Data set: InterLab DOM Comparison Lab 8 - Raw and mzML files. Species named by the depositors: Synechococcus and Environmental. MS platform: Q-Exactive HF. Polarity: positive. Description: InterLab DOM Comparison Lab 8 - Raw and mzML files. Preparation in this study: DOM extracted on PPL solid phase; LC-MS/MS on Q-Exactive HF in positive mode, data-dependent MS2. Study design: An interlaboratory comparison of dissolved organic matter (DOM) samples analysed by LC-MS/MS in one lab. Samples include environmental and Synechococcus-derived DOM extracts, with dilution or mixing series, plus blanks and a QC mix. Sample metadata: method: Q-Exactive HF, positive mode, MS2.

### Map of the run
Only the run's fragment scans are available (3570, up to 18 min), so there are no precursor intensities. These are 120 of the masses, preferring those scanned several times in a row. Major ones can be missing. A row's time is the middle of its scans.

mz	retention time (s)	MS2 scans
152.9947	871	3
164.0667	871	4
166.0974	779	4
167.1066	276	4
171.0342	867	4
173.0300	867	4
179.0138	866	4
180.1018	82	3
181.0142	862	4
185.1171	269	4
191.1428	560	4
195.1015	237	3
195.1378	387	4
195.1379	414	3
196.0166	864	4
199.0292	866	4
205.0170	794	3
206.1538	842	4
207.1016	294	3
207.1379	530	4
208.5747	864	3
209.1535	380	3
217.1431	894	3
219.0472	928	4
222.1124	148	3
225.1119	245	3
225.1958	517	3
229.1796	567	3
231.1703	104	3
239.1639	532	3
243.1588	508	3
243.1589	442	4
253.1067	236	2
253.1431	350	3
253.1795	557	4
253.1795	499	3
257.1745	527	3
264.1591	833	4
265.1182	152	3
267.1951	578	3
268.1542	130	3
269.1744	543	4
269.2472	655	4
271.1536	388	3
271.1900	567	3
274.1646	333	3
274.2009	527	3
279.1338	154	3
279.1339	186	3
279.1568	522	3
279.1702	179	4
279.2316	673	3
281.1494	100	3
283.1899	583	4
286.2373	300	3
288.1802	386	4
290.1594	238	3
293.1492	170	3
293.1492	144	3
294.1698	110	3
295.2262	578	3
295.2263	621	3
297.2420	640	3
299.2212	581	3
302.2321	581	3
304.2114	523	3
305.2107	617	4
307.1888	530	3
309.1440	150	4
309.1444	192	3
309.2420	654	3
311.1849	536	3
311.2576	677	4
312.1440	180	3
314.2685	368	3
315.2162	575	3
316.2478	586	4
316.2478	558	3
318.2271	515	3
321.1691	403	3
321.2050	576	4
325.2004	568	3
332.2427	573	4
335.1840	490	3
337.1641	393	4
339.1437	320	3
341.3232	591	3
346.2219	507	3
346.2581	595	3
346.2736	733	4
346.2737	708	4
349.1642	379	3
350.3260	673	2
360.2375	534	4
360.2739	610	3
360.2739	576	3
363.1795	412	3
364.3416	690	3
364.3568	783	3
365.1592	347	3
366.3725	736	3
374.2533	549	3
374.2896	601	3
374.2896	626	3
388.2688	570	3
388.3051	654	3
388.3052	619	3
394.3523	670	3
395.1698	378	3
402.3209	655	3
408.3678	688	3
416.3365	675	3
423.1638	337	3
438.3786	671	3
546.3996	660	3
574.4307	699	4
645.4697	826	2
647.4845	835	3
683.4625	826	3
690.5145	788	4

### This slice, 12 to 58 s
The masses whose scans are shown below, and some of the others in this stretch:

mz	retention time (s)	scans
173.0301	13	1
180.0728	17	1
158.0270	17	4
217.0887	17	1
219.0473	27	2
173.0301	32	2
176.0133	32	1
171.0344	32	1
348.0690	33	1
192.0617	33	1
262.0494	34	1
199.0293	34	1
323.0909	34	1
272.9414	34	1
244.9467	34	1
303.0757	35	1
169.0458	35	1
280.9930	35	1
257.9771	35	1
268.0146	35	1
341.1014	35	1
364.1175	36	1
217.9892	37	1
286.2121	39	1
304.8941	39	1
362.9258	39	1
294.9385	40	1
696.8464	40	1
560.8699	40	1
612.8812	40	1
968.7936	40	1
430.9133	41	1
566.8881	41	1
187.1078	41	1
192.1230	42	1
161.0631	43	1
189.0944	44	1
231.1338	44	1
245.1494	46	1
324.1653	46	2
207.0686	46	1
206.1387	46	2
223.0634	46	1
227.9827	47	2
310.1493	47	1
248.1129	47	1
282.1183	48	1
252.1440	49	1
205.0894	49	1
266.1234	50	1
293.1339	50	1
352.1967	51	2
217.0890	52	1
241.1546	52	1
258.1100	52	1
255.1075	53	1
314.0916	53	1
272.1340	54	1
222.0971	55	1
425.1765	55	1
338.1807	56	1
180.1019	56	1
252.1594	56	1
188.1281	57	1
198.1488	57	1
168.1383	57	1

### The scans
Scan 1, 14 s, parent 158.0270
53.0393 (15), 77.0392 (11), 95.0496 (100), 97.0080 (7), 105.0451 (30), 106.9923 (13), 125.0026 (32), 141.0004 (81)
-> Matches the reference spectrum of Benzenesulfonamide. Formula C6H7NO2S, ion [M+H]+, structure N=S(=O)(O)c1ccccc1.
Assigned peaks:
- 141.0004 = C6H5O2S+
- 95.0496 = C6H7O+
- 77.0392 = C6H5+ phenyl
- 53.0393 = C4H5+

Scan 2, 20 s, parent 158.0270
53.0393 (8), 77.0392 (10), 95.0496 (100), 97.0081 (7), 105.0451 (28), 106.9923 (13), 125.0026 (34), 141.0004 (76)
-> Level 2: Benzenesulfonamide | C6H7NO2S | [M+H]+ | N=S(=O)(O)c1ccccc1.
Assigned peaks:
- 141.0004 = C6H5O2S+
- 95.0496 = C6H7O+
- 77.0392 = C6H5+ phenyl
- 53.0393 = C4H5+

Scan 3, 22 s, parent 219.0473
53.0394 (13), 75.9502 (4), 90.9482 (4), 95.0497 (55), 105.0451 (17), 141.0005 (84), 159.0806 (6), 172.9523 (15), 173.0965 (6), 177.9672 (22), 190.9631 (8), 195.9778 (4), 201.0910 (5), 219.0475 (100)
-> Diphenylsulfone, O=S(=O)(c1ccccc1)c1ccccc1 or a close isomer (C12H10O2S, [M+H]+). Estimated probability 0.97. Class: Benzene and substituted derivatives.
Assigned peaks:
- 219.0475 = precursor
- 159.0806 = C11H11O+
- 141.0005 = C6H5O2S+
- 95.0497 = C6H7O+
- 53.0394 = C4H5+
Structure candidates for C12H10O2S [M+H]+, most likely first:
- 47% Diphenylsulfone, O=S(=O)(c1ccccc1)c1ccccc1
- 53% none of these

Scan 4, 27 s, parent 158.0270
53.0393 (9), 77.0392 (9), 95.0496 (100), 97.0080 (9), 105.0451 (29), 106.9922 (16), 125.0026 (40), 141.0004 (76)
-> Composition C6H8NO2S+; not identified further. Estimated probability 1.00. Class: Benzene and substituted derivatives.
Assigned peaks:
- 141.0004 = C6H5O2S+
- 95.0496 = C6H7O+
- 77.0392 = C6H5+
- 53.0393 = C4H5+

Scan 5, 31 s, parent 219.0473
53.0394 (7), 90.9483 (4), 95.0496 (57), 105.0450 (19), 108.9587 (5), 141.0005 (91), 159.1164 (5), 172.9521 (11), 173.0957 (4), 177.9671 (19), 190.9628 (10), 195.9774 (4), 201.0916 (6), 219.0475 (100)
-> Diphenylsulfone, O=S(=O)(c1ccccc1)c1ccccc1 or a close isomer (C12H10O2S, [M+H]+). Estimated probability 0.97. Class: Benzene and substituted derivatives.
Assigned peaks:
- 219.0475 = precursor
- 141.0005 = C6H5O2S+
- 95.0496 = C6H7O+
- 53.0394 = C4H5+
Structure candidates for C12H10O2S [M+H]+, most likely first:
- 47% Diphenylsulfone, O=S(=O)(c1ccccc1)c1ccccc1
- 53% none of these

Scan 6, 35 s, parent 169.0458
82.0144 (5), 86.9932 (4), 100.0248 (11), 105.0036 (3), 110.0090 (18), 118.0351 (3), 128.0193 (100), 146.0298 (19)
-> Probably not a sample metabolite as such: magnesium adduct ion, MgC5H9N2O3+. Estimated probability 0.93.

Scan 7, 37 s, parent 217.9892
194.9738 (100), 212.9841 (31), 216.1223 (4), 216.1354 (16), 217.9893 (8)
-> Likely inorganic or metal-containing ion. Estimated probability 0.80.

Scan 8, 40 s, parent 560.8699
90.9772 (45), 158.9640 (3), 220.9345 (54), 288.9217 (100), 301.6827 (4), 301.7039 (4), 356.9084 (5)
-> Likely inorganic or metal-containing ion. Estimated probability 0.80.

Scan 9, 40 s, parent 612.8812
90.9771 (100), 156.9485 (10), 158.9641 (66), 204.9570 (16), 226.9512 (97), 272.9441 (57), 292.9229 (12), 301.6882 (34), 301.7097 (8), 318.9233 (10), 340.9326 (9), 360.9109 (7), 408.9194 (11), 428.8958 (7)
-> Likely inorganic or metal-containing ion. Estimated probability 0.80.

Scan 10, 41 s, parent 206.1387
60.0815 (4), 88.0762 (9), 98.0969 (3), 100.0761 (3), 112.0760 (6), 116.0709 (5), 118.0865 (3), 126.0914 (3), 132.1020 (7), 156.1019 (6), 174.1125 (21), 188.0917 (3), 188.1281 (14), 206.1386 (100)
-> Likely formula C9H19NO4 ([M+H]+, ion C9H20NO4+). Estimated probability 0.84.
Assigned peaks:
- 206.1386 = precursor
- 188.1281 = C9H18NO3+
- 174.1125 = C8H16NO3+
- 156.1019 = C8H14NO2+
- 132.1020 = C6H14NO2+
- 126.0914 = C7H12NO+
- 118.0865 = C5H12NO2+
- 116.0709 = C5H10NO2+
- 112.0760 = C6H10NO+
- 100.0761 = C5H10NO+
- 98.0969 = C6H12N+
- 88.0762 = C4H10NO+
- 60.0815 = C3H10N+
Structure candidates for C9H19NO4 [M+H]+, most likely first:
- 16% 4-(dimethylamino)-2-methoxy-6-methyloxane-3,5-diol, COC1OC(C)C(O)C(N(C)C)C1O
- 84% none of these

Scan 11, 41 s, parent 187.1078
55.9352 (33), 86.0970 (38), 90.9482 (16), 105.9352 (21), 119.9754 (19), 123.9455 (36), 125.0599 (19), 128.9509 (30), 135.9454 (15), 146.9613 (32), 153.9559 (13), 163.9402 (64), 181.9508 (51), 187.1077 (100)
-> Small ions: 125.0599 C7H9O2+, 86.0970 C5H12N+. No formula scored well. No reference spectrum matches.

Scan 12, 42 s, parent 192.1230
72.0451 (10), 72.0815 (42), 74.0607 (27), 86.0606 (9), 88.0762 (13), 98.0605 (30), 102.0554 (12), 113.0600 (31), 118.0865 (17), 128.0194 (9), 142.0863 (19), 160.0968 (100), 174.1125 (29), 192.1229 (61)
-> Likely formula C8H17NO4 ([M+H]+, ion C8H18NO4+). Estimated probability 0.88. Class: Organooxygen compounds.
Assigned peaks:
- 192.1229 = precursor
- 174.1125 = C8H16NO3+
- 160.0968 = C7H14NO3+
- 142.0863 = C7H12NO2+
- 118.0865 = C5H12NO2+
- 113.0600 = C6H9O2+
- 102.0554 = C4H8NO2+
- 98.0605 = C5H8NO+
- 88.0762 = C4H10NO+
- 86.0606 = C4H8NO+
- 74.0607 = C3H8NO+
- 72.0815 = C4H10N+
- 72.0451 = C3H6NO+

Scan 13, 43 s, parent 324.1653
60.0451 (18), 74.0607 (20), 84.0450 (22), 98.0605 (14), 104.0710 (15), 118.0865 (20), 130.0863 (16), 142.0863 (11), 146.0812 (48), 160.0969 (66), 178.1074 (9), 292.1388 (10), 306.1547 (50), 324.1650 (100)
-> Likely formula C13H25NO8 ([M+H]+, ion C13H26NO8+). Estimated probability 0.91.
Assigned peaks:
- 324.1650 = precursor
- 306.1547 = C13H24NO7+
- 292.1388 = C12H22NO7+
- 178.1074 = C7H16NO4+
- 160.0969 = C7H14NO3+
- 146.0812 = C6H12NO3+
- 142.0863 = C7H12NO2+
- 130.0863 = C6H12NO2+
- 118.0865 = C5H12NO2+
- 104.0710 = C4H10NO2+
- 98.0605 = C5H8NO+
- 84.0450 = C4H6NO+
- 74.0607 = C3H8NO+
- 60.0451 = C2H6NO+

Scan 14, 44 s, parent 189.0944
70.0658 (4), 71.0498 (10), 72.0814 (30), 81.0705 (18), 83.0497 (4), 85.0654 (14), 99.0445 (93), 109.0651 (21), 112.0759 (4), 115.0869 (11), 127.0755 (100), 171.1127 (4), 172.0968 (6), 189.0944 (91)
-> Ion formula probably C9H17O2S+. Estimated probability 0.75.
Assigned peaks:
- 189.0944 = precursor
- 127.0755 = C7H11O2+
- 109.0651 = C7H9O+
- 99.0445 = C5H7O2+
- 85.0654 = C5H9O+
- 83.0497 = C5H7O+
- 81.0705 = C6H9+
- 71.0498 = C4H7O+

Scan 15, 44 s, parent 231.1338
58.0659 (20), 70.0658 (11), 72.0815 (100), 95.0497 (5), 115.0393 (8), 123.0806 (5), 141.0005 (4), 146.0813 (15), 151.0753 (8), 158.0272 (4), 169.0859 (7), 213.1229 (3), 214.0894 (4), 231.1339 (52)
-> Composition C10H19N2O4+; not identified further. Estimated probability 0.97.
Assigned peaks:
- 231.1339 = precursor
- 169.0859 = C9H13O3+
- 151.0753 = C9H11O2+
- 146.0813 = C6H12NO3+
- 123.0806 = C8H11O+
- 115.0393 = C5H7O3+
- 95.0497 = C6H7O+
- 72.0815 = C4H10N+
- 70.0658 = C4H8N+
- 58.0659 = C3H8N+

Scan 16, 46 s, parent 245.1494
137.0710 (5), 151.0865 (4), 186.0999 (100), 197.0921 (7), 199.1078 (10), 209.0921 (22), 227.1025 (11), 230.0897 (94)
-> Ion formula probably C11H21N2O4+. Another ion of the same compound would help confirm this.

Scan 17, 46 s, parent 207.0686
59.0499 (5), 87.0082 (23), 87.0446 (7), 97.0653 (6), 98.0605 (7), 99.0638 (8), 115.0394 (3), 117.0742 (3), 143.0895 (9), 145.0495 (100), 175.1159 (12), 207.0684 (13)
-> Ion formula probably C8H15O4S+. Estimated probability 0.80.
Assigned peaks:
- 207.0684 = precursor
- 145.0495 = C6H9O4+
- 97.0653 = C6H9O+
- 87.0446 = C4H7O2+
- 87.0082 = C3H3O3+
- 59.0499 = C3H7O+

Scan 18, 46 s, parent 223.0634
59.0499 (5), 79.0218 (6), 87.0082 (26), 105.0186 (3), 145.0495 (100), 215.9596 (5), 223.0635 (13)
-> Small ions: 145.0495 C6H9O4+, 87.0082 C3H3O3+. No formula scored well. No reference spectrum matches.

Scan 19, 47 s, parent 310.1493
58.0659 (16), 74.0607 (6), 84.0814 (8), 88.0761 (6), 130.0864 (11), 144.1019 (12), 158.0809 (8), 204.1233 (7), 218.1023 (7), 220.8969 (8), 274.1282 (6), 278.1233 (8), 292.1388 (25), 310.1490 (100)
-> Likely formula C12H23NO8 ([M+H]+, ion C12H24NO8+). Estimated probability 0.94.
Assigned peaks:
- 310.1490 = precursor
- 292.1388 = C12H22NO7+
- 278.1233 = C11H20NO7+
- 274.1282 = C12H20NO6+
- 218.1023 = C9H16NO5+
- 204.1233 = C9H18NO4+
- 158.0809 = C7H12NO3+
- 144.1019 = C7H14NO2+
- 130.0864 = C6H12NO2+
- 88.0761 = C4H10NO+
- 84.0814 = C5H10N+
- 74.0607 = C3H8NO+
- 58.0659 = C3H8N+

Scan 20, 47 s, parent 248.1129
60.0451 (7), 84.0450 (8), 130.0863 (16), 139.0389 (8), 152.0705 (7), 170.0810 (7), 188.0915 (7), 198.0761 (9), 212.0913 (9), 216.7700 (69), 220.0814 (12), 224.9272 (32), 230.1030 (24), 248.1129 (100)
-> Ion formula probably C10H18NO6+. This scan alone may not settle the call. Estimated probability 0.85.
Assigned peaks:
- 248.1129 = precursor
- 230.1030 = C10H16NO5+
- 220.0814 = C8H14NO6+
- 212.0913 = C10H14NO4+
- 198.0761 = C9H12NO4+
- 188.0915 = C8H14NO4+
- 170.0810 = C8H12NO3+
- 152.0705 = C8H10NO2+
- 139.0389 = C7H7O3+
- 130.0863 = C6H12NO2+
- 84.0450 = C4H6NO+
- 60.0451 = C2H6NO+

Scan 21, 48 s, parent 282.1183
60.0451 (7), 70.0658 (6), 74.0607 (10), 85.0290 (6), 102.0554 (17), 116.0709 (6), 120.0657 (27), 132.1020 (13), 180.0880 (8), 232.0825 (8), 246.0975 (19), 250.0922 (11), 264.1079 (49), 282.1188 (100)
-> Likely formula C10H19NO8 ([M+H]+, ion C10H20NO8+). Estimated probability 0.97.
Assigned peaks:
- 282.1188 = precursor
- 264.1079 = C10H18NO7+
- 250.0922 = C9H16NO7+
- 246.0975 = C10H16NO6+
- 232.0825 = C9H14NO6+
- 132.1020 = C6H14NO2+
- 120.0657 = C4H10NO3+
- 116.0709 = C5H10NO2+
- 102.0554 = C4H8NO2+
- 85.0290 = C4H5O2+
- 74.0607 = C3H8NO+
- 70.0658 = C4H8N+
- 60.0451 = C2H6NO+

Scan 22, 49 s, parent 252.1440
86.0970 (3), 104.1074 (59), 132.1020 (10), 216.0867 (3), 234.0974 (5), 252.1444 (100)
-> Likely formula C10H22NO6 ([M]+, ion C10H22NO6+). Estimated probability 0.78.
Assigned peaks:
- 252.1444 = precursor
- 132.1020 = C6H14NO2+
- 104.1074 = C5H14NO+
- 86.0970 = C5H12N+
Structure candidates for C10H22NO6 [M]+, most likely first:
- 20% C[N+](C)(C)CCOC(=O)C(O)C(O)C(O)CO (in silico)
- 80% none of these

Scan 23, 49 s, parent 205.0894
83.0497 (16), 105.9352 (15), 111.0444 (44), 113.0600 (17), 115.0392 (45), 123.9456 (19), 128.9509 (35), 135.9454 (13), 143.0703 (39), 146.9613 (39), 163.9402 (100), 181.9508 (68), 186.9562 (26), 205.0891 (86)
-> Small ions: 143.0703 C7H11O3+, 115.0392 C5H7O3+, 113.0600 C6H9O2+, 83.0497 C5H7O+. No formula scored well. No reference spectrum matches.

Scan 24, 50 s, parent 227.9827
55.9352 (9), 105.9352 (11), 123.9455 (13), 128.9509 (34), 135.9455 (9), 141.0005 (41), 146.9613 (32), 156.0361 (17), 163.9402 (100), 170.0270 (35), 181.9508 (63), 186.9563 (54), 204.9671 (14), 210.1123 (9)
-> Likely inorganic or metal-containing ion. Estimated probability 0.80.

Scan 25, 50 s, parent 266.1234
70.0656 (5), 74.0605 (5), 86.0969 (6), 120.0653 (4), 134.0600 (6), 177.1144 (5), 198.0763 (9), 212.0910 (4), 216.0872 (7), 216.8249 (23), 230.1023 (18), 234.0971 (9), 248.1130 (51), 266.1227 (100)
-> Likely formula C10H19NO7 ([M+H]+, ion C10H20NO7+). Estimated probability 0.96.
Assigned peaks:
- 266.1227 = precursor
- 248.1130 = C10H18NO6+
- 234.0971 = C9H16NO6+
- 230.1023 = C10H16NO5+
- 216.0872 = C9H14NO5+
- 198.0763 = C9H12NO4+
- 134.0600 = C8H8NO+
- 120.0653 = C4H10NO3+
- 86.0969 = C5H12N+
- 74.0605 = C3H8NO+
- 70.0656 = C4H8N+

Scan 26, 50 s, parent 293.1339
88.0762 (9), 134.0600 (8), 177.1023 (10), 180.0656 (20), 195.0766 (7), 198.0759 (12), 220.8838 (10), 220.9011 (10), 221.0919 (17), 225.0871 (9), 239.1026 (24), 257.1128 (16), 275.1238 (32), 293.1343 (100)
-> Likely formula C11H20N2O7 ([M+H]+, ion C11H21N2O7+). Estimated probability 0.95.
Assigned peaks:
- 293.1343 = precursor
- 275.1238 = C11H19N2O6+
- 257.1128 = C11H17N2O5+
- 239.1026 = C11H15N2O4+
- 225.0871 = C10H13N2O4+
- 221.0919 = C11H13N2O3+
- 198.0759 = C9H12NO4+
- 195.0766 = C9H11N2O3+
- 180.0656 = C9H10NO3+
- 177.1023 = C10H13N2O+
- 134.0600 = C8H8NO+
- 88.0762 = C4H10NO+

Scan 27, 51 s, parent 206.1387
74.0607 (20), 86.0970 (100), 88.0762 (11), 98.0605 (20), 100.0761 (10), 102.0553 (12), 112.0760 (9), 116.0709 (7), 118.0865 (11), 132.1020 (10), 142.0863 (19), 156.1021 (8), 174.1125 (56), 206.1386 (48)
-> Composition C9H20NO4+; not identified further. Estimated probability 0.99.
Assigned peaks:
- 206.1386 = precursor
- 174.1125 = C8H16NO3+
- 156.1021 = C8H14NO2+
- 142.0863 = C7H12NO2+
- 132.1020 = C6H14NO2+
- 118.0865 = C5H12NO2+
- 116.0709 = C5H10NO2+
- 112.0760 = C6H10NO+
- 102.0553 = C4H8NO2+
- 100.0761 = C5H10NO+
- 98.0605 = C5H8NO+
- 88.0762 = C4H10NO+
- 86.0970 = C5H12N+
- 74.0607 = C3H8NO+

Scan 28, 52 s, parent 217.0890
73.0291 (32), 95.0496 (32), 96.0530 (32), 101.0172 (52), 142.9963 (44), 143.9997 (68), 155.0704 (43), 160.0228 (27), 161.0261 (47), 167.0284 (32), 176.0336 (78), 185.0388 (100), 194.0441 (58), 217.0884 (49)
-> Losses from the precursor: C4H8 to 161.0261. Small ions: 155.0704 C8H11O3+, 95.0496 C6H7O+. No formula scored well. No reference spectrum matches.

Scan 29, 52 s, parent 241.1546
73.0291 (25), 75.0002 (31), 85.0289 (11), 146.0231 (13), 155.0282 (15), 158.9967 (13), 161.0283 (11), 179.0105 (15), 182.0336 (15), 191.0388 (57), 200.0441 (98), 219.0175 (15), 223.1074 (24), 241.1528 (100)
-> Small ions: 85.0289 C4H5O2+. No formula scored well. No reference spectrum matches.

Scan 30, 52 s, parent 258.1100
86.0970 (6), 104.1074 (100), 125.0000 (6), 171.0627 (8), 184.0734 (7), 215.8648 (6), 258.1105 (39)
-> Glycero-3-phosphocholine, C8H20NO6P, [M+H]+, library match (level 2). SMILES C[N+](C)(C)CCOP(=O)([O-])OCC(O)CO. Belongs to Lipids and lipid-like molecules > Glycerophospholipids.
Assigned peaks:
- 258.1105 = precursor
- 184.0734 = C5H15NO4P+
- 125.0000 = C2H6O4P+
- 104.1074 = C5H14NO+
- 86.0970 = C5H12N+

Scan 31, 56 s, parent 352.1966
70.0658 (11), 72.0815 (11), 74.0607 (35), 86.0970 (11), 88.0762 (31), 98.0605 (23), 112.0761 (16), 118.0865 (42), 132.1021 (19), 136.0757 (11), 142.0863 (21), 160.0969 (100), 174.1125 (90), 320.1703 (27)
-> Likely formula C15H29NO8 ([M+H]+, ion C15H30NO8+). Estimated probability 0.96.
Assigned peaks:
- 320.1703 = C14H26NO7+
- 174.1125 = C8H16NO3+
- 160.0969 = C7H14NO3+
- 142.0863 = C7H12NO2+
- 136.0757 = C8H10NO+
- 132.1021 = C6H14NO2+
- 118.0865 = C5H12NO2+
- 112.0761 = C6H10NO+
- 98.0605 = C5H8NO+
- 88.0762 = C4H10NO+
- 86.0970 = C5H12N+
- 74.0607 = C3H8NO+
- 72.0815 = C4H10N+
- 70.0658 = C4H8N+

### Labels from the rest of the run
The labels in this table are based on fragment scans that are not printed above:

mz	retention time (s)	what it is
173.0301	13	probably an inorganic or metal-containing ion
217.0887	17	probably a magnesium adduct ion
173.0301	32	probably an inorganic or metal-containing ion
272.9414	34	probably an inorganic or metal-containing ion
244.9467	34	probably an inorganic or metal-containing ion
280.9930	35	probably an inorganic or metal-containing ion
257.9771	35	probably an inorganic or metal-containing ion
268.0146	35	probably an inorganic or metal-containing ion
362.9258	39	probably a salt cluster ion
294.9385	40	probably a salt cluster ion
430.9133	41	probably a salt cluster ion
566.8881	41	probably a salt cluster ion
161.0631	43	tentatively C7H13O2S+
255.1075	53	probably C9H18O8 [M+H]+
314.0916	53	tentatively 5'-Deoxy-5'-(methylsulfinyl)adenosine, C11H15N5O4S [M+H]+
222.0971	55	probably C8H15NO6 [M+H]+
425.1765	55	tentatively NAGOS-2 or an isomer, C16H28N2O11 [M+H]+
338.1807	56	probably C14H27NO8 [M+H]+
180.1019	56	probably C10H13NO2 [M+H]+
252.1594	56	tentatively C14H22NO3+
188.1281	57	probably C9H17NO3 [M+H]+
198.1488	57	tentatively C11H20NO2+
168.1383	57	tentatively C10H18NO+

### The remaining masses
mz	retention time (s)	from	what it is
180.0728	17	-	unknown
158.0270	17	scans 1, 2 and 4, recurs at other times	putatively Benzenesulfonamide, C6H7NO2S [M+H]+ (perhaps background, or a peak's tail)
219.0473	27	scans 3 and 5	Diphenylsulfone or an isomer, C12H10O2S [M+H]+, usually a lab contaminant
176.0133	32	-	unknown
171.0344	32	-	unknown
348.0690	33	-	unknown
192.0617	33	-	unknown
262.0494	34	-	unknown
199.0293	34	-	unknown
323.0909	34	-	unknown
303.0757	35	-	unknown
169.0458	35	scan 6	probably a magnesium adduct ion
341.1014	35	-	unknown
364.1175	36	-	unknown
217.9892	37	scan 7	probably an inorganic or metal-containing ion
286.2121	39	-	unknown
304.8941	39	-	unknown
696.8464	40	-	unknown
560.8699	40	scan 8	probably an inorganic or metal-containing ion
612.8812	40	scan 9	probably an inorganic or metal-containing ion
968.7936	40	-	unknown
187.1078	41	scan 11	unknown
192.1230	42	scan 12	probably C8H17NO4 [M+H]+
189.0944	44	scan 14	tentatively C9H17O2S+
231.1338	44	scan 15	C10H19N2O4+
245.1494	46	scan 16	tentatively C11H21N2O4+
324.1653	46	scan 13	probably C13H25NO8 [M+H]+
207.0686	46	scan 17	tentatively C8H15O4S+
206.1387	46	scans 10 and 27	probably C9H19NO4 [M+H]+
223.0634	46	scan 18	unknown
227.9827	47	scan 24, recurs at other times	probably an inorganic or metal-containing ion (perhaps background, or a peak's tail)
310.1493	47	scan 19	probably C12H23NO8 [M+H]+
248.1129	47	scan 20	tentatively C10H18NO6+
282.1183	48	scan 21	probably C10H19NO8 [M+H]+
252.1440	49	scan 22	probably C10H22NO6 [M]+
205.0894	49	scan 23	unknown
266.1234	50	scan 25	probably C10H19NO7 [M+H]+
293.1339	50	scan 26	probably C11H20N2O7 [M+H]+
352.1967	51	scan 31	probably C15H29NO8 [M+H]+
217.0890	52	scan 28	unknown
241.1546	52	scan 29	unknown
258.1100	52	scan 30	putatively Glycero-3-phosphocholine, C8H20NO6P [M+H]+
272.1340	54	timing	probably [M+NH4]+ of the molecule that gives 255.1075 (C9H18O8)

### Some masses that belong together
- At 53 s, 2 masses probably come from one molecule, C9H18O8: 255.1075 [M+H]+ and 272.1340 [M+NH4]+.